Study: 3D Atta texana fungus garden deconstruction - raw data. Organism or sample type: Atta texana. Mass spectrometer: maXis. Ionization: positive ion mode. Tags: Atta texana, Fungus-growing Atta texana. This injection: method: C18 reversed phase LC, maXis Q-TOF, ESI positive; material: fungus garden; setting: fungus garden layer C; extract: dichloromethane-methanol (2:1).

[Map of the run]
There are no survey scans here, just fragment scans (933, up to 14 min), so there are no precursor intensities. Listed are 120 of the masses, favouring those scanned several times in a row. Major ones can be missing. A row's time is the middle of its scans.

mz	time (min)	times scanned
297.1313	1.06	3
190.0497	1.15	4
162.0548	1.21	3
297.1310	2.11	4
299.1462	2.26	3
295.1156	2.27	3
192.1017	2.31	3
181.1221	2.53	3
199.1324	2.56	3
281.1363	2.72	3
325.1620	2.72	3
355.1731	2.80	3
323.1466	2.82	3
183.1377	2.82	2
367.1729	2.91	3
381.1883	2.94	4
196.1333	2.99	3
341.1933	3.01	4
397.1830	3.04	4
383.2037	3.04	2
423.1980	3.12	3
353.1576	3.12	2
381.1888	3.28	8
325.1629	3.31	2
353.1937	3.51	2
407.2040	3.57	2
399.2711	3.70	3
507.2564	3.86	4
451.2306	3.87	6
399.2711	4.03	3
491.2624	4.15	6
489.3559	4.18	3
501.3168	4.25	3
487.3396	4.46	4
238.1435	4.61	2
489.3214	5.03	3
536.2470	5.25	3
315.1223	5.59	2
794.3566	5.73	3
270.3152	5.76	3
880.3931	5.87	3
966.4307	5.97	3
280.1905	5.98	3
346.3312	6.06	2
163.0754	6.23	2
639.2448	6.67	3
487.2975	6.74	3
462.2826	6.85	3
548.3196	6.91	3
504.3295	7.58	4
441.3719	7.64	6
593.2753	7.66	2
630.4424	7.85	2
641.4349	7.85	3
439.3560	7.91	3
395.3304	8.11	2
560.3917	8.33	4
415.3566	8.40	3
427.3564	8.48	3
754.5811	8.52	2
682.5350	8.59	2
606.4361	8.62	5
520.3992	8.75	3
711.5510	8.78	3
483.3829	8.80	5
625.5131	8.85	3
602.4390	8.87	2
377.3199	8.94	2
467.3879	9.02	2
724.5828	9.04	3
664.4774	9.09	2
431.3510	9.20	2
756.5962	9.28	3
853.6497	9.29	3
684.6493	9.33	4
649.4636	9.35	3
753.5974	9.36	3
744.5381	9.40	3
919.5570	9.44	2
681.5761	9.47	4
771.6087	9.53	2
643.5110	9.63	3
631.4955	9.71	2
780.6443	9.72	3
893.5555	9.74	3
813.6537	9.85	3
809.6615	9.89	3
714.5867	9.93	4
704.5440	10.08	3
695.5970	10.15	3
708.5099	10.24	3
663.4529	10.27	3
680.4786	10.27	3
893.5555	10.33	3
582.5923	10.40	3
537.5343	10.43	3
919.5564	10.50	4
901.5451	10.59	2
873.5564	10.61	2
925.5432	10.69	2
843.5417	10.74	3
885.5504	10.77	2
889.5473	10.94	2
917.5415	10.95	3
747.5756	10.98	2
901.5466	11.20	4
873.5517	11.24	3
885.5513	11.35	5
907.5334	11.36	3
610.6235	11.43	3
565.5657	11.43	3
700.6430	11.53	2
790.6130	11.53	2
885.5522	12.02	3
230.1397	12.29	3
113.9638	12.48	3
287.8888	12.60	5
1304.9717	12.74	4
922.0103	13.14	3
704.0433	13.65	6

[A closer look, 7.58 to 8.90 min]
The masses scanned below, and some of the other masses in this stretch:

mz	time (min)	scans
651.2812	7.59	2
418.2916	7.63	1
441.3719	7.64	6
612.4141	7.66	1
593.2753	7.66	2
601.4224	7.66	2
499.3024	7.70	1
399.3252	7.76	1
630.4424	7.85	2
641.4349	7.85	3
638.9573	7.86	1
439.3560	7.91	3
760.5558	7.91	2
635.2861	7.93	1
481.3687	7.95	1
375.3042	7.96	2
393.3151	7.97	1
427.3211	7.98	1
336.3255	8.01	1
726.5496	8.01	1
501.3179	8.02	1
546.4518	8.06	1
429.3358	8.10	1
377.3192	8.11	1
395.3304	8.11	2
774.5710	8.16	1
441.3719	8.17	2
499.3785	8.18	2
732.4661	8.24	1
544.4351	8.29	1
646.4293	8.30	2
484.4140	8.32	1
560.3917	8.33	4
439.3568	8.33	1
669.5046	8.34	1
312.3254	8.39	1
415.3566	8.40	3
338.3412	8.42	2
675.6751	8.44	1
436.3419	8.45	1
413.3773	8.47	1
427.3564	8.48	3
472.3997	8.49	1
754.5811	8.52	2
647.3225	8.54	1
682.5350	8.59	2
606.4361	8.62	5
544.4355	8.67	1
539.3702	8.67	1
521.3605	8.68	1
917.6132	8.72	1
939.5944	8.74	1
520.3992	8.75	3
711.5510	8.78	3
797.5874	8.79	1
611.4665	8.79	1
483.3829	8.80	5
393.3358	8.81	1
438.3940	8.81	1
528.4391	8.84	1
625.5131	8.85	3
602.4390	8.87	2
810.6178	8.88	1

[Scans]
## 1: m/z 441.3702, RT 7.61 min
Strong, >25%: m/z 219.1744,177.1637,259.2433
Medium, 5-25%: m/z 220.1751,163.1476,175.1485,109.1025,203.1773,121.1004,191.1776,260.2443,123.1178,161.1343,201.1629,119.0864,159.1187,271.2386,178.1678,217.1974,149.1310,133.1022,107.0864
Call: C30H49O2+; most likely C30H48O2 as [M+H]+. No structure assigned. A better scan would help confirm this.
Ranked candidates for C30H48O2 [M+H]+: Soyaspongenol C, CC1(C)C=CC2(C)CCC3(C)C(=CCC4C5(C)CCC(O)C(C)(CO)C5CCC43C)C2C1, p=16% | CC1(C)CCC2(C)CCC3(C)C(=CC=C4C5(C)CC(O)C(O)C(C)(C)C5CCC43C)C2C1, p=4% | other, p=80%
Annotated peaks: 107.0864: C8H11+ | 119.0864: C9H11+ | 121.1004: C9H13+ | 163.1476: C12H19+ | 175.1485: C13H19+ | 177.1637: C13H21+ | 201.1629: C15H21+ | 219.1744: C15H23O+

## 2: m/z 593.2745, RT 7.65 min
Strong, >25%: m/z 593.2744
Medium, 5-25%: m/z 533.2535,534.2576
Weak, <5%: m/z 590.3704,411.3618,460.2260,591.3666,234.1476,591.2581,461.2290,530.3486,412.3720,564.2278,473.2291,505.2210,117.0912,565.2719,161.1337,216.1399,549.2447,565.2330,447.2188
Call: Precursor loses C2H4O2 to 533.2535. Low-mass fragments fit 117.0912 C6H13O2+. Formula: undetermined. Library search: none.

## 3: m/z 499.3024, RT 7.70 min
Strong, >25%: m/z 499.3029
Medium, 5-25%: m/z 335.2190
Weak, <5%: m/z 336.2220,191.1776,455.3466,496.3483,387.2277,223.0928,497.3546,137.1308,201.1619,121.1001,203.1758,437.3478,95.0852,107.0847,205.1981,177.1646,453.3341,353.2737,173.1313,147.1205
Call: Best ion formula, uncertain: C28H44NaO6+.
Annotated peaks: 95.0852: C7H11+ | 107.0847: C8H11+ | 121.1001: C9H13+ | 177.1646: C13H21+ | 223.0928: C10H16NaO4+ | 335.2190: C18H32NaO4+ | 499.3029: precursor

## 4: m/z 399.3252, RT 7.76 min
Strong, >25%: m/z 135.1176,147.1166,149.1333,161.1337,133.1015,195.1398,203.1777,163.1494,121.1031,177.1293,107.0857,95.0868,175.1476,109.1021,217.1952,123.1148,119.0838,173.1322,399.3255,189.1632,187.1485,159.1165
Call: Composition C27H43O2+; not identified further. A better scan would help confirm this.
Ranked candidates for C27H44O3 [M+H-H2O]+: 3-Epicabraleahydroxylactone, CC1(C2CCC3(C)C2CCC2C4(C)CCC(O)C(C)(C)C4CCC23C)CCC(=O)O1, p=17% | other, p=83%
Annotated peaks: 107.0857: C8H11+ | 133.1015: C10H13+ | 135.1176: C10H15+ | 147.1166: C11H15+ | 149.1333: C11H17+ | 159.1165: C12H15+ | 173.1322: C13H17+ | 175.1476: C13H19+ | 187.1485: C14H19+ | 189.1632: C14H21+ | 217.1952: C16H25+ | 399.3255: precursor

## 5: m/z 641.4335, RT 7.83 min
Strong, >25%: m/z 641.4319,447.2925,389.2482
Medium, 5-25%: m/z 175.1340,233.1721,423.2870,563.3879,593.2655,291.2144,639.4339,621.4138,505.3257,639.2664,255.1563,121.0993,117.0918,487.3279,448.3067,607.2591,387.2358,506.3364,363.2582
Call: Precursor loses C6H6 to 563.3879. Formula: undetermined. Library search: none.

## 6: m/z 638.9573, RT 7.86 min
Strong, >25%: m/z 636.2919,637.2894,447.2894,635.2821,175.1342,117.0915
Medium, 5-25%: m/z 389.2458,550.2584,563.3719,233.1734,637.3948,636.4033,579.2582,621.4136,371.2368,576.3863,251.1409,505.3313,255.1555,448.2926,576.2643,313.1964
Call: Low-mass fragments fit 117.0915 C6H13O2+. Formula: undetermined. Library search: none.

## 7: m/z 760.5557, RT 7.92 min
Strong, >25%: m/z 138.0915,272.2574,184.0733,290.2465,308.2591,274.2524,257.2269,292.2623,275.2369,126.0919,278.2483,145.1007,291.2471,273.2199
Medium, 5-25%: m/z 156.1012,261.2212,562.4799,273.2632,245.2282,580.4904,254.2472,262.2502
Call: Precursor loses C6H12O6 to 580.4904. Low-mass fragments fit 145.1007 C11H13+, 138.0915 C8H12NO+, 126.0919 C7H12NO+. Formula: undetermined. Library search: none.

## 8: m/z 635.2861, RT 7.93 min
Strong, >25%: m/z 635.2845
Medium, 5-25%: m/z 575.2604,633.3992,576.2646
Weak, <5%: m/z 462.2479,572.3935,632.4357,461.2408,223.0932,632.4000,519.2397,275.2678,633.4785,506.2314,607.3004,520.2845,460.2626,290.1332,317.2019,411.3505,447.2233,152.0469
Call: Formula: undetermined. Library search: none.

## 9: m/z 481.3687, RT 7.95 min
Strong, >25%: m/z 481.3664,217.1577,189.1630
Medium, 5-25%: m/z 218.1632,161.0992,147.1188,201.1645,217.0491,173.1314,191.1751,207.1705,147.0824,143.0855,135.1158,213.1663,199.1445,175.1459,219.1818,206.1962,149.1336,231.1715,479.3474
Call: Best ion formula, uncertain: C32H49O3+. A better scan would help confirm this.

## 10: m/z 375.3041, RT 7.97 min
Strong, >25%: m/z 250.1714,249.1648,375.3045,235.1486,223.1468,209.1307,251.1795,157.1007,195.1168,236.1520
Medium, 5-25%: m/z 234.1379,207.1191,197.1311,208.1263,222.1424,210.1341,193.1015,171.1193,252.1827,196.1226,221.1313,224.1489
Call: Best ion formula, uncertain: C28H39+. Another ion of the same compound would help confirm this.
Annotated peaks: 157.1007: C12H13+ | 193.1015: C15H13+ | 195.1168: C15H15+ | 221.1313: C17H17+ | 223.1468: C17H19+ | 235.1486: C18H19+ | 249.1648: C19H21+ | 250.1714: C19H22+• | 251.1795: C19H23+ | 375.3045: precursor

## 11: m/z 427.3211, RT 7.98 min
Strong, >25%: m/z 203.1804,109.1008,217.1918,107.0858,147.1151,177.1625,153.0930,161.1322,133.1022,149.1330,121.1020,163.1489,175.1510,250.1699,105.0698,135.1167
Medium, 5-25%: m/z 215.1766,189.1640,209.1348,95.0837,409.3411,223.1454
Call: Composition C28H43O3+; not identified further. A better scan would help confirm this.

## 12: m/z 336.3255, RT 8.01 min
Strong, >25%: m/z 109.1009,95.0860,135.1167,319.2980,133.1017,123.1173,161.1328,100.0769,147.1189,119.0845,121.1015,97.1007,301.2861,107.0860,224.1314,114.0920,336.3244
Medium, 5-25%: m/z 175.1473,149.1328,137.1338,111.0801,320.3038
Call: A weak lead: FA 22:2 amide, C22H41NO, [M+H]+.
Annotated peaks: 95.0860: C7H11+ | 97.1007: C7H13+ | 107.0860: C8H11+ | 109.1009: C8H13+ | 111.0801: C7H11O+ | 114.0920: C6H12NO+ | 119.0845: C9H11+ | 121.1015: C9H13+ | 123.1173: C9H15+ | 133.1017: C10H13+ | 135.1167: C10H15+ | 149.1328: C11H17+ | 161.1328: C12H17+ | 175.1473: C13H19+ | 319.2980: C22H39O+ | 336.3244: precursor

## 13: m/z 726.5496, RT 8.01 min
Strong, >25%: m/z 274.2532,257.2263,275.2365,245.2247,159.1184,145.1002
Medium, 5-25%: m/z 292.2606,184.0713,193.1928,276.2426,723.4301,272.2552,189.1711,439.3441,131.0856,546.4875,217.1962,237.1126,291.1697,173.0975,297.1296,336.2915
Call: C41H76NO9+; most likely C41H75NO9 as [M+H]+. No structure assigned. Class: Sphingolipids.
Annotated peaks: 131.0856: C10H11+ | 145.1002: C11H13+ | 237.1126: C13H17O4+ | 257.2263: C19H29+ | 274.2532: C19H32N+ | 275.2365: C19H31O+ | 546.4875: C35H64NO3+

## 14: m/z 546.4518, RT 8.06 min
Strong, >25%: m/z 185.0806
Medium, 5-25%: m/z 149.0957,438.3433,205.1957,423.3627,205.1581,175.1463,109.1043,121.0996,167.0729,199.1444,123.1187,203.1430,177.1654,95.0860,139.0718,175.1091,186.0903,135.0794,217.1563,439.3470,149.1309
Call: Best ion formula, uncertain: C34H60NO4+.
Annotated peaks: 95.0860: C7H11+ | 135.0794: C9H11O+ | 149.0957: C10H13O+ | 185.0806: C9H13O4+ | 186.0903: C12H12NO+ | 203.1430: C14H19O+ | 205.1581: C14H21O+ | 205.1957: C15H25+

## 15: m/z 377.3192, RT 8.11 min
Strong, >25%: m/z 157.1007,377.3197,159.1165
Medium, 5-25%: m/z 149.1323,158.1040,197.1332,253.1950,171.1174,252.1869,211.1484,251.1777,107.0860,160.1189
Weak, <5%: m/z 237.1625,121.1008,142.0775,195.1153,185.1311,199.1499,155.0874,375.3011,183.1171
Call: Best ion formula, uncertain: C28H41+.
Annotated peaks: 107.0860: C8H11+ | 121.1008: C9H13+ | 149.1323: C11H17+ | 157.1007: C12H13+ | 159.1165: C12H15+ | 171.1174: C13H15+ | 197.1332: C15H17+ | 211.1484: C16H19+ | 237.1625: C18H21+ | 253.1950: C19H25+ | 377.3197: precursor

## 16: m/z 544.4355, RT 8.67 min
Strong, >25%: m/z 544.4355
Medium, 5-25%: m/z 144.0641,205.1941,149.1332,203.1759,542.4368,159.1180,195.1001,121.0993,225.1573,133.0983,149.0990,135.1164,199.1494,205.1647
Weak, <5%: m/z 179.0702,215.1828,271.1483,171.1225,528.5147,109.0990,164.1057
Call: Best ion formula, uncertain: C34H58NO4+.

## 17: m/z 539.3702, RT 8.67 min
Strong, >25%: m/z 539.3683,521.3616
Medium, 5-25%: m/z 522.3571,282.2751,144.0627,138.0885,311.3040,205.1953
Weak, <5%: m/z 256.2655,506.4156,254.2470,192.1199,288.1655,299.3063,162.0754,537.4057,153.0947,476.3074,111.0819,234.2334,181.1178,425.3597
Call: Best ion formula, uncertain: C32H52NaO5+. Another ion of the same compound would help confirm this.

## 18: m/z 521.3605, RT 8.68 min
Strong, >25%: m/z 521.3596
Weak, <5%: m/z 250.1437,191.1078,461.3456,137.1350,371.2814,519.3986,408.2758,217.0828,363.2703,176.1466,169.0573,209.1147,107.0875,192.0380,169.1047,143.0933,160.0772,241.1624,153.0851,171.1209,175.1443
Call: Best ion formula, uncertain: C32H50NaO4+. A better scan would help confirm this.

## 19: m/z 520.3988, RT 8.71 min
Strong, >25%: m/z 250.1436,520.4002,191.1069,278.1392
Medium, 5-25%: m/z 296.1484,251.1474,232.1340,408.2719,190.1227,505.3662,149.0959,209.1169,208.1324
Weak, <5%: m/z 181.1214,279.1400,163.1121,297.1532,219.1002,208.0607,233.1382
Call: Tentative formulas, best first: C31H54NO5+, score 0.82. If C31H54NO5+: fragment formulas: 408.2719 C23H38NO5+, 296.1484 C15H22NO5+, 278.1392 C15H20NO4+, 250.1436 C14H20NO3+, 232.1340 C14H18NO2+, 209.1169 C12H17O3+, 208.1324 C12H18NO2+, 191.1069 C12H15O2+, 190.1227 C12H16NO+, 181.1214 C11H17O2+, 149.0959 C10H13O+. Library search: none.

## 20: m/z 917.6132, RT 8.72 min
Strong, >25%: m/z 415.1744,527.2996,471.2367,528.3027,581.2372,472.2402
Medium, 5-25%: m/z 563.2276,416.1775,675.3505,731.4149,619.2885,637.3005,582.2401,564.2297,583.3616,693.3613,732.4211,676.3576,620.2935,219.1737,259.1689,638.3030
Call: [M+H]+ of C56H84O10; best candidate, uncertain: CC(C)(C)c1cc(CCC(=O)OCC(CO)(COC(=O)CCc2cc(C(C)(C)C)c(O)c(C(C)(C)C)c2)COC(=O)CCc2cc(C(C)(C)C)c(O)c(C(C)(C)C)c2)cc(C(C)(C)C)c1O. A better scan would help confirm this.
Ranked candidates for C56H84O10 [M+H]+: CC(C)(C)c1cc(CCC(=O)OCC(CO)(COC(=O)CCc2cc(C(C)(C)C)c(O)c(C(C)(C)C)c2)COC(=O)CCc2cc(C(C)(C)C)c(O)c(C(C)(C)C)c2)cc(C(C)(C)C)c1O, p=60% | other, p=40%
Annotated peaks: 219.1737: C15H23O+ | 259.1689: C17H23O2+ | 415.1744: C23H27O7+ | 471.2367: C27H35O7+ | 527.2996: C31H43O7+ | 563.2276: C32H35O9+ | 581.2372: C32H37O10+ | 583.3616: C35H51O7+ | 619.2885: C36H43O9+ | 637.3005: C36H45O10+ | 675.3505: C40H51O9+ | 693.3613: C40H53O10+ | 731.4149: C44H59O9+

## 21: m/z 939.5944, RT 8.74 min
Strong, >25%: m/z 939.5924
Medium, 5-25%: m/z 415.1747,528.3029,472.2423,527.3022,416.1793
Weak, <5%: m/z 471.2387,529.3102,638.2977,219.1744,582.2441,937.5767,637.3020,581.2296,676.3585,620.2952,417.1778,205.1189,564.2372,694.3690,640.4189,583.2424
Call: Appears at about the same time as scan 20, and together they fit one molecule, C56H84O10, as [M+H]+ there and [M+Na]+ here. So this ion is probably C56H84NaO10+.
Ranked candidates for C56H84O10 [M+Na]+: CC(C)(C)c1cc(CCC(=O)OCC(CO)(COC(=O)CCc2cc(C(C)(C)C)c(O)c(C(C)(C)C)c2)COC(=O)CCc2cc(C(C)(C)C)c(O)c(C(C)(C)C)c2)cc(C(C)(C)C)c1O, p=38% | other, p=62%
Annotated peaks: 205.1189: C11H18NaO2+ | 219.1744: C15H23O+ | 415.1747: C23H27O7+ | 416.1793: C21H29NaO7+• | 471.2387: C27H35O7+ | 472.2423: C25H37NaO7+• | 527.3022: C31H43O7+ | 528.3029: C29H45NaO7+• | 564.2372: C32H36O9+• | 637.3020: C36H45O10+ | 640.4189: C35H60O10+• | 939.5924: precursor

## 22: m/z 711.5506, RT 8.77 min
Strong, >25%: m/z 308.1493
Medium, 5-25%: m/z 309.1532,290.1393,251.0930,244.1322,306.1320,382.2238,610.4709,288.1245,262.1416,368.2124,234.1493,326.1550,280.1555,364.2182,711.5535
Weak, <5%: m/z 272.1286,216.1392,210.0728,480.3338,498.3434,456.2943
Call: Tentative formulas, best first: C40H75N2O8+, score 0.27. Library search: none.

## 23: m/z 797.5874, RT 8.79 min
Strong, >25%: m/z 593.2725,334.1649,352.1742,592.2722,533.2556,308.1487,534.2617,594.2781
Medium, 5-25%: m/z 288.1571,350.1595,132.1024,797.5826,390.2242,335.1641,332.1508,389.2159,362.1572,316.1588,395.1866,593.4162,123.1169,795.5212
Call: Low-mass fragments fit 132.1024 C6H14NO2+, 123.1169 C9H15+. Formula: undetermined. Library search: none.

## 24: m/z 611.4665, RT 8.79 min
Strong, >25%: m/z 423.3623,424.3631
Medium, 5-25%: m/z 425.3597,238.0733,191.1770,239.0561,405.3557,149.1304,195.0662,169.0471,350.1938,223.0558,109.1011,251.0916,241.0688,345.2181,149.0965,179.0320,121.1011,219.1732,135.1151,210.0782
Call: Best ion formula, uncertain: C39H63O5+. A better scan would help confirm this.

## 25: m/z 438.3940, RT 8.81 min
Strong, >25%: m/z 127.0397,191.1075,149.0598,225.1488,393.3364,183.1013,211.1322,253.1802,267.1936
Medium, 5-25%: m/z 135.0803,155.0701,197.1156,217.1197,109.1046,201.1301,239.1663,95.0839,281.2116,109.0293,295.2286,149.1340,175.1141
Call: Precursor loses C2H7N to 393.3364. Low-mass fragments fit 155.0701 C8H11O3+, 135.0803 C9H11O+. Formula: undetermined. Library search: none.

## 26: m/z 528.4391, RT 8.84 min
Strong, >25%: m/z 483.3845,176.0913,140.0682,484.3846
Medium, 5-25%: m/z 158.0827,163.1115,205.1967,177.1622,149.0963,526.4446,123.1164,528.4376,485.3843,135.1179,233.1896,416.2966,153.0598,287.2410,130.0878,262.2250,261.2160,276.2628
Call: Best ion formula, uncertain: C34H58NO3+. A better scan would help confirm this.

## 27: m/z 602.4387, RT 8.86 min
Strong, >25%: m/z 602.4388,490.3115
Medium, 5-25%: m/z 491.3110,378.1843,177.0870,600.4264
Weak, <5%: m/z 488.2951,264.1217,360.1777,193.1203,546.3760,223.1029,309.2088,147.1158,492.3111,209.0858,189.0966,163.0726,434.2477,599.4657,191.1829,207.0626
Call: Best ion formula, uncertain: C34H61NNaO6+.
Annotated peaks: 147.1158: C11H15+ | 163.0726: C8H12NaO2+ | 193.1203: C10H18NaO2+ | 207.0626: C9H12NaO4+ | 360.1777: C18H27NNaO5+ | 490.3115: C26H45NNaO6+ | 546.3760: C30H53NNaO6+ | 602.4388: precursor

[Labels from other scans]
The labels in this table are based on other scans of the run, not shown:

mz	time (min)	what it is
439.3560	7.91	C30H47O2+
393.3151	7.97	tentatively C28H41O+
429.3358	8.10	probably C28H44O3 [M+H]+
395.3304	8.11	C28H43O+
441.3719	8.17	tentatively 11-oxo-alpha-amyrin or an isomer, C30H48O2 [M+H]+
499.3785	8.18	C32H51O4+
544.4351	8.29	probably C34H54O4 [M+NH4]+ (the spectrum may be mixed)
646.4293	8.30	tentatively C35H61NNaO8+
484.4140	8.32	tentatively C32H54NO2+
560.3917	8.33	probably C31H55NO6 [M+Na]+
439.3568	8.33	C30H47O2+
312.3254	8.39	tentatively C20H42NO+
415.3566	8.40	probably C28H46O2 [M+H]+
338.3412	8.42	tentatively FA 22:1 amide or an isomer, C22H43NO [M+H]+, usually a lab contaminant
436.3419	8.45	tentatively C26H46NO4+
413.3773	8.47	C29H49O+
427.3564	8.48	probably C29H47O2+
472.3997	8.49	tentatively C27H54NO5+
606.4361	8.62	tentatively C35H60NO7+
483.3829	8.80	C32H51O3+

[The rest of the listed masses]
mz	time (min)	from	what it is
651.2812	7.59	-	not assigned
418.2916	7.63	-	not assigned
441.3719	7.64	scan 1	probably C30H48O2 [M+H]+
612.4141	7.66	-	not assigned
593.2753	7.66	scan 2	not assigned
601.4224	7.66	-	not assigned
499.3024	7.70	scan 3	tentatively C28H44NaO6+
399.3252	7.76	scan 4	probably C27H43O2+
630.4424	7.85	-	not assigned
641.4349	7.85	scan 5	not assigned
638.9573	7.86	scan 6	not assigned
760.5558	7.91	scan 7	not assigned
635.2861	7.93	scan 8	not assigned
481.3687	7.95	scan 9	tentatively C32H49O3+
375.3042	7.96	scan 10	tentatively C28H39+
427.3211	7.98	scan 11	probably C28H43O3+
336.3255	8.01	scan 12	tentatively FA 22:2 amide, C22H41NO [M+H]+, usually a lab contaminant
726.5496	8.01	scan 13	probably C41H75NO9 [M+H]+
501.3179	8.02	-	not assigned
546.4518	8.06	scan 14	tentatively C34H60NO4+
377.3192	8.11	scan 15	tentatively C28H41+
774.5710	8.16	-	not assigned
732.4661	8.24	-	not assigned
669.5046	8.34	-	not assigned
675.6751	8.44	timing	probably [2M+H]+ of the molecule that gives 338.3412 (tentatively FA 22:1 amide or an isomer), usually a lab contaminant
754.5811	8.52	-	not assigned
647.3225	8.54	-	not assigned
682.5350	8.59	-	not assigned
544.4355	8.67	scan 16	tentatively C34H58NO4+
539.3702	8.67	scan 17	tentatively C32H52NaO5+
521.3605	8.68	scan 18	tentatively C32H50NaO4+
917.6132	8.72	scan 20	tentatively CC(C)(C)c1cc(CCC(=O)OCC(CO)(COC(=O)CCc2cc(C(C)(C)C)c(O)c(C(C)(C)C)c2)COC(=O)CCc2cc(C(C)(C)C)c(O)c(C(C)(C)C)c2)cc(C(C)(C)C)c1O, C56H84O10 [M+H]+, usually a lab contaminant
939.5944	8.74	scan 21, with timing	probably [M+Na]+ of the molecule that gives 917.6132 (C56H84O10), usually a lab contaminant
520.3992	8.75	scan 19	not assigned
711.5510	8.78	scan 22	not assigned
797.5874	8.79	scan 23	not assigned
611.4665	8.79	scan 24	tentatively C39H63O5+
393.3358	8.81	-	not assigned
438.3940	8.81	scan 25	not assigned
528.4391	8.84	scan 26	tentatively C34H58NO3+
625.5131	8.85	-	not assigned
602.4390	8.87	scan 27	tentatively C34H61NNaO6+
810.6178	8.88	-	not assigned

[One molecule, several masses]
- At 8.42 min, 2 masses probably come from one molecule, tentatively FA 22:1 amide or an isomer (C22H43NO), usually a lab contaminant: 338.3412 [M+H]+ and 675.6751 [2M+H]+.
- At 8.72 min, 2 masses probably come from one molecule, tentatively CC(C)(C)c1cc(CCC(=O)OCC(CO)(COC(=O)CCc2cc(C(C)(C)C)c(O)c(C(C)(C)C)c2)COC(=O)CCc2cc(C(C)(C)C)c(O)c(C(C)(C)C)c2)cc(C(C)(C)C)c1O (C56H84O10), usually a lab contaminant: 917.6132 [M+H]+ and 939.5944 [M+Na]+.